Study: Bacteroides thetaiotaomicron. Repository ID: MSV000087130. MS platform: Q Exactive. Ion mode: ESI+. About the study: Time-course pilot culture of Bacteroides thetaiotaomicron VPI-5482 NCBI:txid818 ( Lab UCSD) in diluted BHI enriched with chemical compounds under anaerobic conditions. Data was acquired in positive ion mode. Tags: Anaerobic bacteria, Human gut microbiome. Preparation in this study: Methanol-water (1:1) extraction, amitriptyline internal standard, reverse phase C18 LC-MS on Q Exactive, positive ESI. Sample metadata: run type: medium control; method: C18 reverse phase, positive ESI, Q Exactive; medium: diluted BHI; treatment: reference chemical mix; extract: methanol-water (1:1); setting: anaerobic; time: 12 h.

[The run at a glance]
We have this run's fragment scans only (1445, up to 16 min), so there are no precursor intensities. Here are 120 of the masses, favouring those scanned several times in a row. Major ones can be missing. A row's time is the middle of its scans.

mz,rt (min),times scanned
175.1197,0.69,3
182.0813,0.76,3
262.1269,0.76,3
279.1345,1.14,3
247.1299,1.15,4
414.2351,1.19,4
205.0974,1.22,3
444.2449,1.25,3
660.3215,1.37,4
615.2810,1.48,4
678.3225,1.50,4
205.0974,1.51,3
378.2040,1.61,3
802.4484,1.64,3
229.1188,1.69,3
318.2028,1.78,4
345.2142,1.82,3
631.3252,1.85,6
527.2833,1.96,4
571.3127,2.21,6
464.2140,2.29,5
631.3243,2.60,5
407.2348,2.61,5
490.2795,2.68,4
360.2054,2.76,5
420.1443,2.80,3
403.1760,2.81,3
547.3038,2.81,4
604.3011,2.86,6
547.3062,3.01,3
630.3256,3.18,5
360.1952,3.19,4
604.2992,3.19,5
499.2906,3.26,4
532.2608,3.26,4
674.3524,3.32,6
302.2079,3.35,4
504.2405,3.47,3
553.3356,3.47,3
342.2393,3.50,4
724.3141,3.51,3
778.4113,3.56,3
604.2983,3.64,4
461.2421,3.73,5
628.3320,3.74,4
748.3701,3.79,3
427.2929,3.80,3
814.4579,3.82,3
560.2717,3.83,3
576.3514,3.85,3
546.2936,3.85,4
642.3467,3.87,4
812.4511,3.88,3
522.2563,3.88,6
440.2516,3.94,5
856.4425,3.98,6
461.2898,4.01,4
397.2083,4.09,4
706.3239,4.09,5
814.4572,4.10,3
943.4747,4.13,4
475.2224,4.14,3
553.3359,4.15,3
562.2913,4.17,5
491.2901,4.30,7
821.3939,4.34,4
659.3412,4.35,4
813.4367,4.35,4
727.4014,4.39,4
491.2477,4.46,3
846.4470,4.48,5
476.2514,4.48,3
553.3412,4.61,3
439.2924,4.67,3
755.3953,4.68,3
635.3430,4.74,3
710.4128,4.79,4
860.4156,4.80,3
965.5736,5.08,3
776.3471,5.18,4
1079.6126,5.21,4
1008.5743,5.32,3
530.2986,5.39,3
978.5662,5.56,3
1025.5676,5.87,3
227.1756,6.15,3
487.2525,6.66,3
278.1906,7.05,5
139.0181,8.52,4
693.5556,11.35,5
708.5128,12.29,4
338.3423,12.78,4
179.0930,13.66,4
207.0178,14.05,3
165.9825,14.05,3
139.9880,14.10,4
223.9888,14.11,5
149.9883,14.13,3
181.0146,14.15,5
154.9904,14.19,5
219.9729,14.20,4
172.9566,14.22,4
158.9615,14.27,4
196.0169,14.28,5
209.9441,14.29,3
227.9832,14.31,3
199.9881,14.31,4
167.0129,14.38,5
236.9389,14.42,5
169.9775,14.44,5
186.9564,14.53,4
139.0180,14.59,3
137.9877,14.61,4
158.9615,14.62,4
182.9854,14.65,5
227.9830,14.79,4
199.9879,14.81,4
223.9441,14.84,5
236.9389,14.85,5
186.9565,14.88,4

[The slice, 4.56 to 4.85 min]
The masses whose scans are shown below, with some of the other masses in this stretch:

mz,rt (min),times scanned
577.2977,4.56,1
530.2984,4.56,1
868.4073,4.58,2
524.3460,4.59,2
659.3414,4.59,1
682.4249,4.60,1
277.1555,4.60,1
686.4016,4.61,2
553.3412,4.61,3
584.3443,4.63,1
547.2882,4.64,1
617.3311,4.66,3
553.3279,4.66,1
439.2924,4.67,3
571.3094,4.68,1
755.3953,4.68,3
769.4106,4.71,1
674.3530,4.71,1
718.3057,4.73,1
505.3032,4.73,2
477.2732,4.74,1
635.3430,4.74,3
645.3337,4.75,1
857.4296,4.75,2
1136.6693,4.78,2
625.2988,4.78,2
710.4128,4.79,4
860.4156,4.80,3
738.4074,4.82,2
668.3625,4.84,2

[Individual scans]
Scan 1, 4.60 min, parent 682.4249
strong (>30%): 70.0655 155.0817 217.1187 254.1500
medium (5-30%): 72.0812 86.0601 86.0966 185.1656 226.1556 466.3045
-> Small ions: 155.0817 C7H11N2O2+, 86.0966 C5H12N+, 86.0601 C4H8NO+, 72.0812 C4H10N+, 70.0655 C4H8N+. No formula scored well. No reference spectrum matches.

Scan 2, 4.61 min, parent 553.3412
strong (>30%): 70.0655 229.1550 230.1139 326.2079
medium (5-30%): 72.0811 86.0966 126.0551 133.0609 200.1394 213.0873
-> Small ions: 126.0551 C6H8NO2+, 86.0966 C5H12N+, 72.0811 C4H10N+, 70.0655 C4H8N+. No formula scored well. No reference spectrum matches.

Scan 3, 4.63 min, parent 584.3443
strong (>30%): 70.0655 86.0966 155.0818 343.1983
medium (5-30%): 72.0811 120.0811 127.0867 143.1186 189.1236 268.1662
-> Small ions: 155.0818 C7H11N2O2+, 143.1186 C7H15N2O+, 127.0867 C6H11N2O+, 120.0811 C8H10N+, 86.0966 C5H12N+, 72.0811 C4H10N+, 70.0655 C4H8N+. No formula scored well. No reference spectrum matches.

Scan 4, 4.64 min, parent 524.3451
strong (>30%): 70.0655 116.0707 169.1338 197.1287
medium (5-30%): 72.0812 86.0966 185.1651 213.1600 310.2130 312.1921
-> Tentatively CC(C)CC(NC(=O)C(N)C(C)C)C(=O)N1CCCC1C(=O)NC(C(=O)N1CCCC1C(=O)O)C(C)C or a related isomer (C26H45N5O6, [M+H]+). Likely class: Polypeptides.
Assigned peaks: m/z 70.0655 C4H8N+; m/z 72.0812 C4H10N+; m/z 86.0966 C5H12N+; m/z 116.0707 C5H10NO2+; m/z 169.1338 C9H17N2O+; m/z 185.1651 C10H21N2O+; m/z 197.1287 C10H17N2O2+; m/z 213.1600 C11H21N2O2+; m/z 310.2130 C16H28N3O3+; m/z 312.1921 C15H26N3O4+

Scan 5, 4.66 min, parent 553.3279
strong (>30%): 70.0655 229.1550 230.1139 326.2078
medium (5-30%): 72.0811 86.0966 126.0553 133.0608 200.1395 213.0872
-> Small ions: 126.0553 C6H8NO2+, 86.0966 C5H12N+, 72.0811 C4H10N+, 70.0655 C4H8N+. No formula scored well. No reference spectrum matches.

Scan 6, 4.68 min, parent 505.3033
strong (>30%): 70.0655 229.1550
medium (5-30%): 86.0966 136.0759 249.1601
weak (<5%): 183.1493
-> Tentatively CCC(C)C(NC(=O)C1CCCN1C(=O)C(NC(=O)C(N)Cc1ccc(O)cc1)C(C)CC)C(=O)O or a related isomer (C26H40N4O6, [M+H]+).
Assigned peaks: m/z 70.0655 C4H8N+; m/z 86.0966 C5H12N+; m/z 136.0759 C8H10NO+; m/z 183.1493 C10H19N2O+; m/z 229.1550 C11H21N2O3+; m/z 249.1601 C14H21N2O2+

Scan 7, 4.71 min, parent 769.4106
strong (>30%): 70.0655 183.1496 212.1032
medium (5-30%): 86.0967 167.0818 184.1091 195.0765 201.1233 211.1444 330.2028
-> C34H57N8O12+; most likely C34H56N8O12 as [M+H]+. No structure assigned.
Assigned peaks: m/z 70.0655 C4H8N+; m/z 86.0967 C5H12N+; m/z 167.0818 C8H11N2O2+; m/z 183.1496 C10H19N2O+; m/z 184.1091 C8H14N3O2+; m/z 195.0765 C9H11N2O3+; m/z 201.1233 C9H17N2O3+; m/z 211.1444 C11H19N2O2+; m/z 212.1032 C9H14N3O3+

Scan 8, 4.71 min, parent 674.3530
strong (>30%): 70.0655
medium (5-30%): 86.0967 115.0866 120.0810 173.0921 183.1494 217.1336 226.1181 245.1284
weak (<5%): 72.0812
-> Tentatively CC(C)C(NC(=O)C(CO)NC(=O)C(CCC(N)=O)NC(=O)C1CCCN1C(=O)C1CCCN1C(=O)C(N)Cc1ccccc1)C(=O)O or a related isomer (C32H47N7O9, [M+H]+). Likely class: Polypeptides.
Assigned peaks: m/z 70.0655 C4H8N+; m/z 72.0812 C4H10N+; m/z 86.0967 C5H12N+; m/z 115.0866 C5H11N2O+; m/z 120.0810 C8H10N+; m/z 173.0921 C7H13N2O3+; m/z 183.1494 C10H19N2O+; m/z 217.1336 C13H17N2O+; m/z 226.1181 C10H16N3O3+; m/z 245.1284 C14H17N2O2+

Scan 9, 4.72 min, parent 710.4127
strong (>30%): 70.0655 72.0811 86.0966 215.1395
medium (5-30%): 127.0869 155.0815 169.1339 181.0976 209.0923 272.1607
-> [M+H]+ of C33H55N7O10; probably CC(C)CC(NC(=O)C(NC(=O)C1CCCN1C(=O)C(N)CCC(=O)O)C(C)C)C(=O)NCC(=O)N1CCCC1C(=O)NC(C(=O)O)C(C)C or a near isomer.
Assigned peaks: m/z 70.0655 C4H8N+; m/z 72.0811 C4H10N+; m/z 86.0966 C5H12N+; m/z 127.0869 C6H11N2O+; m/z 155.0815 C7H11N2O2+; m/z 169.1339 C9H17N2O+; m/z 181.0976 C9H13N2O2+; m/z 209.0923 C10H13N2O3+; m/z 215.1395 C10H19N2O3+; m/z 272.1607 C12H22N3O4+

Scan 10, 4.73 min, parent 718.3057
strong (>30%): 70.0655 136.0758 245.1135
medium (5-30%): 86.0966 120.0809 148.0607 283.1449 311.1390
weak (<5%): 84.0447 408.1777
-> Small ions: 148.0607 C5H10NO4+, 136.0758 C8H10NO+, 120.0809 C8H10N+, 86.0966 C5H12N+, 70.0655 C4H8N+. No formula scored well. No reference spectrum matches.

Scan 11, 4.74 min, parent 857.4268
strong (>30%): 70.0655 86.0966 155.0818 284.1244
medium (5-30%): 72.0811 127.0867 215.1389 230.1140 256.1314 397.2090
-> Small ions: 155.0818 C7H11N2O2+, 127.0867 C6H11N2O+, 86.0966 C5H12N+, 72.0811 C4H10N+, 70.0655 C4H8N+. No formula scored well. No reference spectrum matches.

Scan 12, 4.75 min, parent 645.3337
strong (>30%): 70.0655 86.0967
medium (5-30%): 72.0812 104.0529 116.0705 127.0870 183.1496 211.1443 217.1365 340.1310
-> Small ions: 127.0870 C6H11N2O+, 116.0705 C5H10NO2+, 86.0967 C5H12N+, 72.0812 C4H10N+, 70.0655 C4H8N+. No formula scored well. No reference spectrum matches.

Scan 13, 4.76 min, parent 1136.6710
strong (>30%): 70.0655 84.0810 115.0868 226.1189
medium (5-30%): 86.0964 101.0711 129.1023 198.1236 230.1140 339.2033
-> Small ions: 129.1023 C6H13N2O+, 115.0868 C5H11N2O+, 101.0711 C4H9N2O+, 86.0964 C5H12N+, 84.0810 C5H10N+, 70.0655 C4H8N+. No formula scored well. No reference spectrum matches.

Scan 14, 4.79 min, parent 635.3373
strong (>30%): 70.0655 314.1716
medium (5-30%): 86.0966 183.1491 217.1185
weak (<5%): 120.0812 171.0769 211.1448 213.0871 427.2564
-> C30H47N6O9+; most likely C30H46N6O9 as [M+H]+. No structure assigned.
Assigned peaks: m/z 70.0655 C4H8N+; m/z 86.0966 C5H12N+; m/z 120.0812 C8H10N+; m/z 171.0769 C7H11N2O3+; m/z 183.1491 C10H19N2O+; m/z 211.1448 C11H19N2O2+; m/z 217.1185 C9H17N2O4+; m/z 314.1716 C14H24N3O5+; m/z 427.2564 C20H35N4O6+
Candidates for C30H46N6O9 [M+H]+, with the chance of each: CC(C)CC(NC(=O)C1CCCN1C(=O)C1CCC(=O)N1)C(=O)N1CCCC1C(=O)N1CCCC1C(=O)NC(C(=O)O)C(C)O (in silico): 12%; other: 88%

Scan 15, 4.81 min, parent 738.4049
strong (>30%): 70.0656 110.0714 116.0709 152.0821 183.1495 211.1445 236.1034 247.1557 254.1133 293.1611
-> C34H56N7O11+; most likely C34H55N7O11 as [M+H]+. No structure assigned.
Assigned peaks: m/z 70.0656 C4H8N+; m/z 110.0714 C5H8N3+; m/z 116.0709 C5H10NO2+; m/z 152.0821 C7H10N3O+; m/z 183.1495 C10H19N2O+; m/z 211.1445 C11H19N2O2+; m/z 236.1034 C11H14N3O3+; m/z 247.1557 C13H19N4O+; m/z 254.1133 C11H16N3O4+; m/z 293.1611 C14H21N4O3+
Candidates for C34H55N7O11 [M+H]+, with the chance of each: CC(C)CC(NC(=O)C1CCCN1C(=O)C(CC(C)C)NC(=O)C(Cc1cnc[nH]1)NCC(=O)C(O)C(O)C(O)CO)C(=O)N1CCCC1C(=O)O (in silico): 13%; other: 87%

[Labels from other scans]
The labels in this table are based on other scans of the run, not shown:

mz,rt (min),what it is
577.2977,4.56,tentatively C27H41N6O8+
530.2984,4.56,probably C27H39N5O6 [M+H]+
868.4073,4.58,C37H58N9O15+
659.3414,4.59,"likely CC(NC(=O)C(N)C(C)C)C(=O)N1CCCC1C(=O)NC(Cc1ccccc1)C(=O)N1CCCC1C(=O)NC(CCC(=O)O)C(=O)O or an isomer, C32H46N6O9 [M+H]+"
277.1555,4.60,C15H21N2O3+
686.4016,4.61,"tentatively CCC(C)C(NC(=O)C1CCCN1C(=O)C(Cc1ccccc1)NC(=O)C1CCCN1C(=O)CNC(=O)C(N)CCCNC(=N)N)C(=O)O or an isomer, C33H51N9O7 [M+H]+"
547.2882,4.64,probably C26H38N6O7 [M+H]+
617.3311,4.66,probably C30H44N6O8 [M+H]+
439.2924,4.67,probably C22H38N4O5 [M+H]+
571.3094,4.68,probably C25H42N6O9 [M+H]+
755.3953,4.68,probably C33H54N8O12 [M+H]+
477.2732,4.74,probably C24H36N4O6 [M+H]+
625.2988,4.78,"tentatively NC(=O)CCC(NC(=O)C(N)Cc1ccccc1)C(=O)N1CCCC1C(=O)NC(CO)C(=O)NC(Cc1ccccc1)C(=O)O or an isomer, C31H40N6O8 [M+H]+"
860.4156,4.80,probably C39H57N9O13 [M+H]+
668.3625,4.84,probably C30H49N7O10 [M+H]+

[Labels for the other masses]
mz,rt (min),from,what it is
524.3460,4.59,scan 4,"tentatively CC(C)CC(NC(=O)C(N)C(C)C)C(=O)N1CCCC1C(=O)NC(C(=O)N1CCCC1C(=O)O)C(C)C or an isomer, C26H45N5O6 [M+H]+"
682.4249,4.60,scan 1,not assigned
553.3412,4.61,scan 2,not assigned
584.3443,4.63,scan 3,not assigned
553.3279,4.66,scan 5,not assigned
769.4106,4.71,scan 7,probably C34H56N8O12 [M+H]+
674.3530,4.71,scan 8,"tentatively CC(C)C(NC(=O)C(CO)NC(=O)C(CCC(N)=O)NC(=O)C1CCCN1C(=O)C1CCCN1C(=O)C(N)Cc1ccccc1)C(=O)O or an isomer, C32H47N7O9 [M+H]+"
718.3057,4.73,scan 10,not assigned
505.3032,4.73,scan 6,"tentatively CCC(C)C(NC(=O)C1CCCN1C(=O)C(NC(=O)C(N)Cc1ccc(O)cc1)C(C)CC)C(=O)O or an isomer, C26H40N4O6 [M+H]+"
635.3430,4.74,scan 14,probably C30H46N6O9 [M+H]+
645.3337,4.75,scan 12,not assigned
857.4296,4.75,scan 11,not assigned
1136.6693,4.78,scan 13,not assigned
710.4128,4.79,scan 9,"likely CC(C)CC(NC(=O)C(NC(=O)C1CCCN1C(=O)C(N)CCC(=O)O)C(C)C)C(=O)NCC(=O)N1CCCC1C(=O)NC(C(=O)O)C(C)C or an isomer, C33H55N7O10 [M+H]+"
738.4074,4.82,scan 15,probably C34H55N7O11 [M+H]+